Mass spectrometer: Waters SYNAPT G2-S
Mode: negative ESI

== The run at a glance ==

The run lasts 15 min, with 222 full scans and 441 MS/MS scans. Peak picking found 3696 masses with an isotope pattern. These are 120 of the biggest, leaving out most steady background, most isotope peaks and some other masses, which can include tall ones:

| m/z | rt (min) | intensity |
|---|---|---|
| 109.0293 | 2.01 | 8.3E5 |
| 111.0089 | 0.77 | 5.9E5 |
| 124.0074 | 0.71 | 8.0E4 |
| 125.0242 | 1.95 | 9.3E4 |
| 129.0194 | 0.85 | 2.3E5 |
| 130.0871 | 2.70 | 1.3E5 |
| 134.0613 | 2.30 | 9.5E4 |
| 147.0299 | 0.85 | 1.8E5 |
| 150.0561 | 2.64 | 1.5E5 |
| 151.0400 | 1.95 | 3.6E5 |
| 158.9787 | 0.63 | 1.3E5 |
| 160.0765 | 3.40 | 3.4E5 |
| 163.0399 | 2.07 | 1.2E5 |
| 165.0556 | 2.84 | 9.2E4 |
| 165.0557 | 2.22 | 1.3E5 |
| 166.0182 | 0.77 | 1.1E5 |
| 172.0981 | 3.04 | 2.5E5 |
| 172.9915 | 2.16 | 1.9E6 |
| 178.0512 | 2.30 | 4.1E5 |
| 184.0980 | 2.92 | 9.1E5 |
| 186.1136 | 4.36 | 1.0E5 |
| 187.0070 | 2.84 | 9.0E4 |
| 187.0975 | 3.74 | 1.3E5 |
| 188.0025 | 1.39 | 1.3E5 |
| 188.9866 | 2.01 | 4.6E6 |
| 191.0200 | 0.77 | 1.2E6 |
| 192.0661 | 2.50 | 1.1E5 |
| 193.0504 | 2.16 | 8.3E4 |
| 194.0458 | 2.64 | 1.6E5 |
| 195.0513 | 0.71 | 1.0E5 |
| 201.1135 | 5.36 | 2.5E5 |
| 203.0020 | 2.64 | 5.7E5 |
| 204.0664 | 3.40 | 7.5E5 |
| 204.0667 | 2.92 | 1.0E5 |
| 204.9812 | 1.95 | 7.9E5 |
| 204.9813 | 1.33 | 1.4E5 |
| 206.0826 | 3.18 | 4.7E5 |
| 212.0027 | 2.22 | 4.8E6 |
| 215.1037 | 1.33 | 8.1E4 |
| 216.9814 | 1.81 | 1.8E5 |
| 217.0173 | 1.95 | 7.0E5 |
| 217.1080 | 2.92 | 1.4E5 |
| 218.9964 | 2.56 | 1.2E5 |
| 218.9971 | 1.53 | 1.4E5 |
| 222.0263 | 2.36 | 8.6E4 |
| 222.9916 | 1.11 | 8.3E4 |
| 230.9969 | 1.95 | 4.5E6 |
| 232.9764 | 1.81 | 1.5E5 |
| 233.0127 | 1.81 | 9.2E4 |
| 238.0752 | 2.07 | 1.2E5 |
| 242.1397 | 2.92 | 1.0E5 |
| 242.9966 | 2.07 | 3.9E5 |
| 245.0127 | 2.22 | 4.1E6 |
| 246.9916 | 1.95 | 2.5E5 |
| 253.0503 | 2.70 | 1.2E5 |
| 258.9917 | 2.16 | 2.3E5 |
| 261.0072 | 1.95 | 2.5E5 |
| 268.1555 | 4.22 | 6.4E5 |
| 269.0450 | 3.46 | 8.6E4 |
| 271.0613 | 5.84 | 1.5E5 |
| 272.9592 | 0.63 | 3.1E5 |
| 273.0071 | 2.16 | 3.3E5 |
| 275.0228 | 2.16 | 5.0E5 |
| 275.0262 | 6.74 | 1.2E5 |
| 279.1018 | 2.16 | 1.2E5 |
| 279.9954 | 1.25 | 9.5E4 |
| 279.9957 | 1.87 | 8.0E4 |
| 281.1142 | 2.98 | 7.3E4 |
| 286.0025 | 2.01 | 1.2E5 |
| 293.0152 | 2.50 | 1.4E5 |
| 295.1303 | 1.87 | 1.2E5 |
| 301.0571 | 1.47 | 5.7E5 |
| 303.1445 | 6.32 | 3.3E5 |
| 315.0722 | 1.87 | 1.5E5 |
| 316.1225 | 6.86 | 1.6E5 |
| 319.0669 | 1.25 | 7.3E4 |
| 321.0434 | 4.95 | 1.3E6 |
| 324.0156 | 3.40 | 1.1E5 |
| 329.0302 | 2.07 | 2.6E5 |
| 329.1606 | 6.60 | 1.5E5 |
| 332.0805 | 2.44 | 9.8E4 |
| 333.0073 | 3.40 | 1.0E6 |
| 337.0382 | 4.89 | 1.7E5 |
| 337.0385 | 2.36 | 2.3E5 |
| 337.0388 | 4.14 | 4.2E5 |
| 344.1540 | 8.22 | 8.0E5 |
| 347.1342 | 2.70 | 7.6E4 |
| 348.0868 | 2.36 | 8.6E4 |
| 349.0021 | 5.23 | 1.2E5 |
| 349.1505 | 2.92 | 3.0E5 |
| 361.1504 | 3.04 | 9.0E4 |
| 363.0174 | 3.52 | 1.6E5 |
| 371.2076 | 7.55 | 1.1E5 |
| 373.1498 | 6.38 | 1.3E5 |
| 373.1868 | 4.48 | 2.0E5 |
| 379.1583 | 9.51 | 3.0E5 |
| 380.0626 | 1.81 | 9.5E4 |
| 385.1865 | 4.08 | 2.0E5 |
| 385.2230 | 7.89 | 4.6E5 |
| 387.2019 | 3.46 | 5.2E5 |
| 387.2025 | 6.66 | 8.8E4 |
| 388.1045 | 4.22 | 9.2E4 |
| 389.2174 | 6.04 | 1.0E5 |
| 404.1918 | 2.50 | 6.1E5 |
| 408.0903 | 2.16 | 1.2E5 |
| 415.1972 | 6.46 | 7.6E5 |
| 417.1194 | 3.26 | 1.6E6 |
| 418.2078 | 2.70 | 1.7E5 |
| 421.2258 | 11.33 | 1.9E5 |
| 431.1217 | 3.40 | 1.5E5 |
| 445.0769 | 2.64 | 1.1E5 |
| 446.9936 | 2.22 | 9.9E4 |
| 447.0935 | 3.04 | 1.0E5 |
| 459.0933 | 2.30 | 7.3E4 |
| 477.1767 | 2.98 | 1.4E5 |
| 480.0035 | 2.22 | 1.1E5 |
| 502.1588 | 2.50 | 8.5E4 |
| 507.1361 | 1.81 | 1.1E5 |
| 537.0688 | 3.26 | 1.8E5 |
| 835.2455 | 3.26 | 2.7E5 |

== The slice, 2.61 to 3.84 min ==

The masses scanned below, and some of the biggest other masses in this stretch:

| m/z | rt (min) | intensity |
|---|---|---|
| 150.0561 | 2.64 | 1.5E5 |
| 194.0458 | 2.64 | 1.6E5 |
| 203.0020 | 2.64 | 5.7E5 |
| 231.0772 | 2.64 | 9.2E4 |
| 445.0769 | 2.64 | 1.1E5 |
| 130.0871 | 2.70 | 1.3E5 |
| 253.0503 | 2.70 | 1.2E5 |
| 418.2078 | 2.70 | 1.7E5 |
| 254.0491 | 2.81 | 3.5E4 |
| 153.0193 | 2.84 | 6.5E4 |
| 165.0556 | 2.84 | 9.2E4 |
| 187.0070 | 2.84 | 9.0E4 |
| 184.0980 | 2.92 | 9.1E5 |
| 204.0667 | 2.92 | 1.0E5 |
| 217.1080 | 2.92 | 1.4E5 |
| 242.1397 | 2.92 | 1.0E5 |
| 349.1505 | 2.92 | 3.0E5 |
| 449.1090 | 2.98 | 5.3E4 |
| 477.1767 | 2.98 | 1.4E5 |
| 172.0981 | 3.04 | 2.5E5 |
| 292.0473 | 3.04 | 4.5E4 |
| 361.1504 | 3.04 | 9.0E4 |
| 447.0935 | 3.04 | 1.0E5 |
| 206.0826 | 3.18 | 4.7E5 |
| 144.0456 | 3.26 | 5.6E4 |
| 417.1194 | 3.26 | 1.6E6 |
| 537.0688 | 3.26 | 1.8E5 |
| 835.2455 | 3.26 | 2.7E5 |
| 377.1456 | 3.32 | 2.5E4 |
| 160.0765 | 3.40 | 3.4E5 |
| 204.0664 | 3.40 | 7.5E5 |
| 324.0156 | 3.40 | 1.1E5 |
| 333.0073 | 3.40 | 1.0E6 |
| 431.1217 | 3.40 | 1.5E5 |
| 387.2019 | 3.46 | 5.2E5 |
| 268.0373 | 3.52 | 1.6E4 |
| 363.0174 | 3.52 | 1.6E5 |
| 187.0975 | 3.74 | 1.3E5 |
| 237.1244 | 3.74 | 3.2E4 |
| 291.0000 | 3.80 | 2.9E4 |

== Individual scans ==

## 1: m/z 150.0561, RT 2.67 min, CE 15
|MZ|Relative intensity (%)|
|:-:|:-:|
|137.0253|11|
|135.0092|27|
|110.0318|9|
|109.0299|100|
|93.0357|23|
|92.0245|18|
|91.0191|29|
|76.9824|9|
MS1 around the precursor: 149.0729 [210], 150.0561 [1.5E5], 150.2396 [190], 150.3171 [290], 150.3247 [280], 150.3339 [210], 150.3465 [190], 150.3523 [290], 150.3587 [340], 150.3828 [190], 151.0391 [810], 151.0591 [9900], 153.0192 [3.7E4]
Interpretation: Likely formula C8H9NO2 ([M-H]-, ion C8H8NO2-). Estimated probability 0.84.
Peak formulas, by exact mass:
  109.0299: C6H5O2-
  93.0357: C6H5O-

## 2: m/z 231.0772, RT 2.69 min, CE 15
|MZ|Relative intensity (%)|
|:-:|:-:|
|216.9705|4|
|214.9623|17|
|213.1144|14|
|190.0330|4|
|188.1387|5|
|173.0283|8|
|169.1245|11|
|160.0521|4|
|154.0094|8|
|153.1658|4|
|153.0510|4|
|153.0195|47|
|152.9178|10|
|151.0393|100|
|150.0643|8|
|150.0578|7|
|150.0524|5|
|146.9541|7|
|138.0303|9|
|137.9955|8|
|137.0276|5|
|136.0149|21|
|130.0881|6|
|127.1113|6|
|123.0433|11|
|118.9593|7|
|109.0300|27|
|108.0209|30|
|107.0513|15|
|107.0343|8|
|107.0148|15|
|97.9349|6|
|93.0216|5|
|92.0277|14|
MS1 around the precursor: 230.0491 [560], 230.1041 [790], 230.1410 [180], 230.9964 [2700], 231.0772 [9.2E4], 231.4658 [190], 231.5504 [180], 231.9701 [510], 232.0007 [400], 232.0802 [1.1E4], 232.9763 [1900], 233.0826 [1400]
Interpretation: Best ion formula, uncertain: C12H11N2O3-. Estimated probability 0.54.
Peak formulas, by exact mass:
  151.0393: C8H7O3-
  109.0300: C6H5O2-
  107.0513: C7H7O-

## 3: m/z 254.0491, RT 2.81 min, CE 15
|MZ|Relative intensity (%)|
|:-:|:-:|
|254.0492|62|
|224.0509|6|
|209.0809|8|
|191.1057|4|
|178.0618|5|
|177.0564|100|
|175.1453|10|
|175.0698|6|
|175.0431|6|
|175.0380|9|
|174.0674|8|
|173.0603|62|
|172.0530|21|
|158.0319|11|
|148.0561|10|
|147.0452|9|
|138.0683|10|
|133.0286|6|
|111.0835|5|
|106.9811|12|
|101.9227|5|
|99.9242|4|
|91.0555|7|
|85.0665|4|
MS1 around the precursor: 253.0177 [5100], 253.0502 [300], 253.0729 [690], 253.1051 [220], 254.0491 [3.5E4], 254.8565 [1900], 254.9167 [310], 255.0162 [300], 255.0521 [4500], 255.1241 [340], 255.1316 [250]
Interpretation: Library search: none. Candidate ion formulas, none certain: C11H12NO4S- 0.81. Top candidate: [M-H]- of C11H13NO4S. Under C11H12NO4S-: fragment formulas: 177.0564 C10H9O3-, 173.0603 C11H9O2-, 147.0452 C9H7O2-, 133.0286 C8H5O2-, 106.9811 C2H3O3S-, 91.0555 C7H7-, 85.0665 C5H9O-.

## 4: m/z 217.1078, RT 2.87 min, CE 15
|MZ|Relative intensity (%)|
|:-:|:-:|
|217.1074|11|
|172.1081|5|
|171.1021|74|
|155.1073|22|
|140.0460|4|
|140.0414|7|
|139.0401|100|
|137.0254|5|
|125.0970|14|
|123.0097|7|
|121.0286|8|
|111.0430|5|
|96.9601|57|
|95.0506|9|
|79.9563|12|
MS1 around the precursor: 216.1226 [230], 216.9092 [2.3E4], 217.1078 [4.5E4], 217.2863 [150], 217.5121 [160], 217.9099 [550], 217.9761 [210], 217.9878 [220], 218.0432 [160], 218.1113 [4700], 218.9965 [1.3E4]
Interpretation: Composition C10H17O5-; not identified further. Estimated probability 0.94.
Peak formulas, by exact mass:
  217.1074: C10H17O5- precursor
  171.1021: C9H15O3-
  155.1073: C9H15O2-
  139.0401: C7H7O3-
  137.0254: C7H5O3-
  125.0970: C8H13O-
  121.0286: C7H5O2-
  95.0506: C6H7O-

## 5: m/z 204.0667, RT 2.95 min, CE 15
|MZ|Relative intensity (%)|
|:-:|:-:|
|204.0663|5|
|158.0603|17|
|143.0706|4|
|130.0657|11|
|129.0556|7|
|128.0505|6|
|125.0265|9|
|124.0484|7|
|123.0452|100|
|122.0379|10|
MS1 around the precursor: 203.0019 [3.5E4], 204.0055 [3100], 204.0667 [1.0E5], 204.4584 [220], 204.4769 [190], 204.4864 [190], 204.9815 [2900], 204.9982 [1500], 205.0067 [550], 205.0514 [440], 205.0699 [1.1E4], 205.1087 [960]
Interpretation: Composition C11H10NO3-; not identified further. Estimated probability 0.99.
Peak formulas, by exact mass:
  204.0663: C11H10NO3- precursor
  158.0603: C10H8NO-
  130.0657: C9H8N-
  128.0505: C9H6N-
  123.0452: C7H7O2-

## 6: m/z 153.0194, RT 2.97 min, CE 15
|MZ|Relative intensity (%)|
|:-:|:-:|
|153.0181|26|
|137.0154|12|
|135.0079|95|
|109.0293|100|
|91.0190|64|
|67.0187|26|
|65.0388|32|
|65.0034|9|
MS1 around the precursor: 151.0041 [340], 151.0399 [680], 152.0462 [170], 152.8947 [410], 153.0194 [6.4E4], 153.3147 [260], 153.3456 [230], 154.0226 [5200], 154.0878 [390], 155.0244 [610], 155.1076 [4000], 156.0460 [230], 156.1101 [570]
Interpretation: Likely formula C7H6O4 ([M-H]-, ion C7H5O4-). Estimated probability 0.91.
Chance of each structure for C7H6O4 [M-H]-:
  3,5-dihydroxybenzoic acid, O=C(O)c1cc(O)cc(O)c1, p=0.13
  2,4-Dihydroxybenzoic acid, O=C(O)c1ccc(O)cc1O, p=0.08
  2,6-Dihydroxybenzoic acid, O=C(O)c1c(O)cccc1O, p=0.07
  something else, p=0.72
Peak formulas, by exact mass:
  153.0181: C7H5O4- precursor
  109.0293: C6H5O2-
  67.0187: C4H3O-
  65.0388: C5H5-
  65.0034: C4HO-

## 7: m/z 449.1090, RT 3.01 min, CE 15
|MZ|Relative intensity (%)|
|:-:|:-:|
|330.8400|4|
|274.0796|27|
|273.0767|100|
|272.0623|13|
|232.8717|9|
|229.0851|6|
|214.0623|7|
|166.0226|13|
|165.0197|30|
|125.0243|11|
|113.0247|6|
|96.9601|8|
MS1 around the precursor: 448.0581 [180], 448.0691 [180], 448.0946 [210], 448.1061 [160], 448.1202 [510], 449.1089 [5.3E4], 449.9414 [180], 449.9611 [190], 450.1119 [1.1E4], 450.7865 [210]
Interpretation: Likely formula C21H22O11 ([M-H]-, ion C21H21O11-). Estimated probability 0.79.
Peak formulas, by exact mass:
  273.0767: C15H13O5-
  229.0851: C14H13O3-
  165.0197: C8H5O4-
  125.0243: C6H5O3-
  113.0247: C5H5O3-

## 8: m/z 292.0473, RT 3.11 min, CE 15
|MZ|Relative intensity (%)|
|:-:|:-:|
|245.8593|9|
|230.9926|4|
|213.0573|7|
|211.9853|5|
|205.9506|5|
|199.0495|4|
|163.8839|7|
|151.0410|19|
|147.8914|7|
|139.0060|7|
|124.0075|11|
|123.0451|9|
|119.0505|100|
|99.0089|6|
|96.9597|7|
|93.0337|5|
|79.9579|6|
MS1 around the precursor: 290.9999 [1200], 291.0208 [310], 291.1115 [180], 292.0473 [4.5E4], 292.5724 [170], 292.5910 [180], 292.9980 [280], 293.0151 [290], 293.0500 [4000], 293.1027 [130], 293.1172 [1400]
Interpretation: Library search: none. Candidate ion formulas, none certain: C10H14NO7S- 0.13.

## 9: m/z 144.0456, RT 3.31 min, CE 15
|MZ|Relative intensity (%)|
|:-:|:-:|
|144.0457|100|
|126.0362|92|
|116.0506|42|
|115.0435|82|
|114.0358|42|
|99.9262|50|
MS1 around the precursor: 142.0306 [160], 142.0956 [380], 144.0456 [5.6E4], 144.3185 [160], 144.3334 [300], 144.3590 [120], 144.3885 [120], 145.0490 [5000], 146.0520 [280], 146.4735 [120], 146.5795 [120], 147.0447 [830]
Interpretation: Likely formula C9H7NO ([M-H]-, ion C9H6NO-). Estimated probability 0.81.
Chance of each structure for C9H7NO [M-H]-:
  Indole-3-carboxaldehyde, O=Cc1c[nH]c2ccccc12, p=0.29
  2-Hydroxyquinoline, O=c1ccc2ccccc2[nH]1, p=0.04
  Benzoylacetonitrile, N#CCC(=O)c1ccccc1, p=0.03
  Isoquinoline N-oxide, [O-][n+]1ccc2ccccc2c1, p=0.03
  something else, p=0.61
Peak formulas, by exact mass:
  144.0457: C9H6NO- precursor
  116.0506: C8H6N-

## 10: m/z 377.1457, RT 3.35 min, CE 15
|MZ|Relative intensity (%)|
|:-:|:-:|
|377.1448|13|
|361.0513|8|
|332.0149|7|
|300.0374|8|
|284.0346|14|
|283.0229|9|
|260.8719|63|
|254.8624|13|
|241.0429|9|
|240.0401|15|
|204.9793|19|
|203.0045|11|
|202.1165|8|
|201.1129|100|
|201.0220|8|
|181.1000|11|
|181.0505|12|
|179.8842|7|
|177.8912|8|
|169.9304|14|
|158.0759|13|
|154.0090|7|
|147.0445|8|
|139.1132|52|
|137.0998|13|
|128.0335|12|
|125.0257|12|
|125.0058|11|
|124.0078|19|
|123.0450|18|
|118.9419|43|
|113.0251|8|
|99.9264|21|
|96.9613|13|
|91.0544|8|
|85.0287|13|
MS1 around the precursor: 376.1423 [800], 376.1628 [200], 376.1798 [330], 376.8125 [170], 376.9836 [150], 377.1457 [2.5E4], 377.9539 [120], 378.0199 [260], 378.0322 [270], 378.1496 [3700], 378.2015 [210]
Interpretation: Best ion formula, uncertain: C16H25O10-. Some main peaks are unassigned, so the spectrum may be mixed.

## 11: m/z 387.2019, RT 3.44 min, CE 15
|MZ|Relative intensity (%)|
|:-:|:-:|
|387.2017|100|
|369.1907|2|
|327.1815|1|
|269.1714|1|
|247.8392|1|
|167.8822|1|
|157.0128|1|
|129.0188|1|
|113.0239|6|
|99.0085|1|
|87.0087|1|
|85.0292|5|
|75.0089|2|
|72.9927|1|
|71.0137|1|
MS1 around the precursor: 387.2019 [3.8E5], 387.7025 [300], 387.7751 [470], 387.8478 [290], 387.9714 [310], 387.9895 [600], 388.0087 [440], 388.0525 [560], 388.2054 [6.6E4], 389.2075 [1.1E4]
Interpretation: Composition C19H31O8-; not identified further. Estimated probability 1.00.
Peak formulas, by exact mass:
  387.2017: C19H31O8- precursor
  369.1907: C19H29O7-
  327.1815: C17H27O6-
  129.0188: C5H5O4-
  113.0239: C5H5O3-
  99.0085: C4H3O3-
  87.0087: C3H3O3-
  85.0292: C4H5O2-
  75.0089: C2H3O3-
  72.9927: C2HO3-
  71.0137: C3H3O2-

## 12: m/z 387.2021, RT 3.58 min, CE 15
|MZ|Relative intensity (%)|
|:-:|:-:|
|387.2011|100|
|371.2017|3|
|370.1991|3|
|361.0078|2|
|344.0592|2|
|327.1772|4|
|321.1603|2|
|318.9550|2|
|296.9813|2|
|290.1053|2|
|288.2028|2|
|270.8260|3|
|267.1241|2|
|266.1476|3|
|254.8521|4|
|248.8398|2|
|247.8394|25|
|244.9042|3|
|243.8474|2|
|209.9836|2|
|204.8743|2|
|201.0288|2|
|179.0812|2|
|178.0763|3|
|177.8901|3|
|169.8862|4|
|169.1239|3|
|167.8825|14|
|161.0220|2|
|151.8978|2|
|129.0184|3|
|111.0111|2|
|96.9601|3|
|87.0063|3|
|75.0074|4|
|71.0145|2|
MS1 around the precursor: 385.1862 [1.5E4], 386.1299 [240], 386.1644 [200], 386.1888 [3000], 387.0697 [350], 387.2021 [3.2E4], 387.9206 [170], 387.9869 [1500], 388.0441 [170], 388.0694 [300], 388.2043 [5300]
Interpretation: Composition C19H31O8-; not identified further. This scan alone may not settle the call.

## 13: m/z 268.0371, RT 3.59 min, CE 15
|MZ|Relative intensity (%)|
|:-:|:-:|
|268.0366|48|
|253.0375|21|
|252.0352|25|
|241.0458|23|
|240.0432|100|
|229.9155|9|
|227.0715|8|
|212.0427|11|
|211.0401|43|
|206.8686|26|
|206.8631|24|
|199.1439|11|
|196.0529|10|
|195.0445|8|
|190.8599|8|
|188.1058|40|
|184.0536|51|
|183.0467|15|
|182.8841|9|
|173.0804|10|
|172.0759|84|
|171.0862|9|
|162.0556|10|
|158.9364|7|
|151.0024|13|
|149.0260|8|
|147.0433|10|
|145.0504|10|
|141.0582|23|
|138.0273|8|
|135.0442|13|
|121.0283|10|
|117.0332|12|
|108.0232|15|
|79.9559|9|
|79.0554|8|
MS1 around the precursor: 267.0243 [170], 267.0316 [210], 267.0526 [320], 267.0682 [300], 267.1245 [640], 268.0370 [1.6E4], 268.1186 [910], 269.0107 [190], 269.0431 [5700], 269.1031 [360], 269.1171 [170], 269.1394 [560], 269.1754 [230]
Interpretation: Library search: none. Formula: undetermined. Mass differences fit CO to 240.0432.

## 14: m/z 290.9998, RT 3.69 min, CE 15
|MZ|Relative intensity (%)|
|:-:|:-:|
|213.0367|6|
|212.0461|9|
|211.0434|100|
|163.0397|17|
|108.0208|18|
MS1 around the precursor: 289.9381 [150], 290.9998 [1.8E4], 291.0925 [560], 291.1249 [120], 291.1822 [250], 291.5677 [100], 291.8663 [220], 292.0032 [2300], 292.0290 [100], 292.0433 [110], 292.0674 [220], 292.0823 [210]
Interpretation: Likely formula C10H12O6S2 ([M-H]-, ion C10H11O6S2-). Estimated probability 1.00. Likely class: Organooxygen compounds.
Chance of each structure for C10H12O6S2 [M-H]-:
  CSCCC(=O)c1ccc(O)c(OS(=O)(=O)O)c1 (in silico), p=0.14
  CSCCC(=O)c1ccc(OS(=O)(=O)O)c(O)c1 (in silico), p=0.06
  something else, p=0.80
Peak formulas, by exact mass:
  211.0434: C10H11O3S-
  163.0397: C9H7O3-

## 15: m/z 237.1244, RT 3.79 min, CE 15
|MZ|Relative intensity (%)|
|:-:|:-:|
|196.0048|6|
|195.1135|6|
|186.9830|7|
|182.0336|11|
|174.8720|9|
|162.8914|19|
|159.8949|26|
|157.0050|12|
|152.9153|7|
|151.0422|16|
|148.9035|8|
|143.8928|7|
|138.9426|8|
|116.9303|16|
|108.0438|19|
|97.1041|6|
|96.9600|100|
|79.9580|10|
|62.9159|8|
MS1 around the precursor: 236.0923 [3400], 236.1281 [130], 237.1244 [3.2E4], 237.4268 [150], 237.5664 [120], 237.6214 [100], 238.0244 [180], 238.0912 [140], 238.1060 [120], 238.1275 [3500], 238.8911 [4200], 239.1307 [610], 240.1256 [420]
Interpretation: Best ion formula, uncertain: C12H17N2O3-. This scan alone may not settle the call. Some main peaks are unassigned, so the spectrum may be mixed.

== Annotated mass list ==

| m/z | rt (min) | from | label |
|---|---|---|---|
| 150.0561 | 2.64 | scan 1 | probably C8H9NO2 [M-H]- |
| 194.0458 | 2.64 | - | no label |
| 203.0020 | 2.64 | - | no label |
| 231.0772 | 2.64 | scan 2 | tentatively C12H11N2O3- |
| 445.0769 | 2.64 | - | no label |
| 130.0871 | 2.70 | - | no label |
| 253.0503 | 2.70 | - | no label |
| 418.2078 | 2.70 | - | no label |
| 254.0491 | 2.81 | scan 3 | no label |
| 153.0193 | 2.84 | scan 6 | probably C7H6O4 [M-H]- |
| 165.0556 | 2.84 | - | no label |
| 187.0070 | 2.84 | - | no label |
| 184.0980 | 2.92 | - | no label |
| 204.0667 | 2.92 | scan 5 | C11H10NO3- |
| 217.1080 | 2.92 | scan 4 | C10H17O5- |
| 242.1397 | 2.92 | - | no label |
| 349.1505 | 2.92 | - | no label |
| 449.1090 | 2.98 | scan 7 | probably C21H22O11 [M-H]- |
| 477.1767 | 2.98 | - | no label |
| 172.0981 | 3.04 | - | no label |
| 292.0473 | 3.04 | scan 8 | no label |
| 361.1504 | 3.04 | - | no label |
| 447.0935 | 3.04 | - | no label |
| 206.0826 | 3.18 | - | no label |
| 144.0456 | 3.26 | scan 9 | probably C9H7NO [M-H]- |
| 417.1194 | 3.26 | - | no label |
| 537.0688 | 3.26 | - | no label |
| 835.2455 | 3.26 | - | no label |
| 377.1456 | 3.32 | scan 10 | tentatively C16H25O10- (the spectrum may be mixed) |
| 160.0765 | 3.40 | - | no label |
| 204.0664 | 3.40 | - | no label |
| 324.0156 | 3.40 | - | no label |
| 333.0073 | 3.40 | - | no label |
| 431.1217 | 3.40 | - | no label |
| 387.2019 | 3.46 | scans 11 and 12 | C19H31O8- |
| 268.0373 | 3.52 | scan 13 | no label |
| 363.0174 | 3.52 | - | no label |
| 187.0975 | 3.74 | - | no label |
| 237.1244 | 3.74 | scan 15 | tentatively C12H17N2O3- (the spectrum may be mixed) |
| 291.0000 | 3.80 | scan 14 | probably C10H12O6S2 [M-H]- |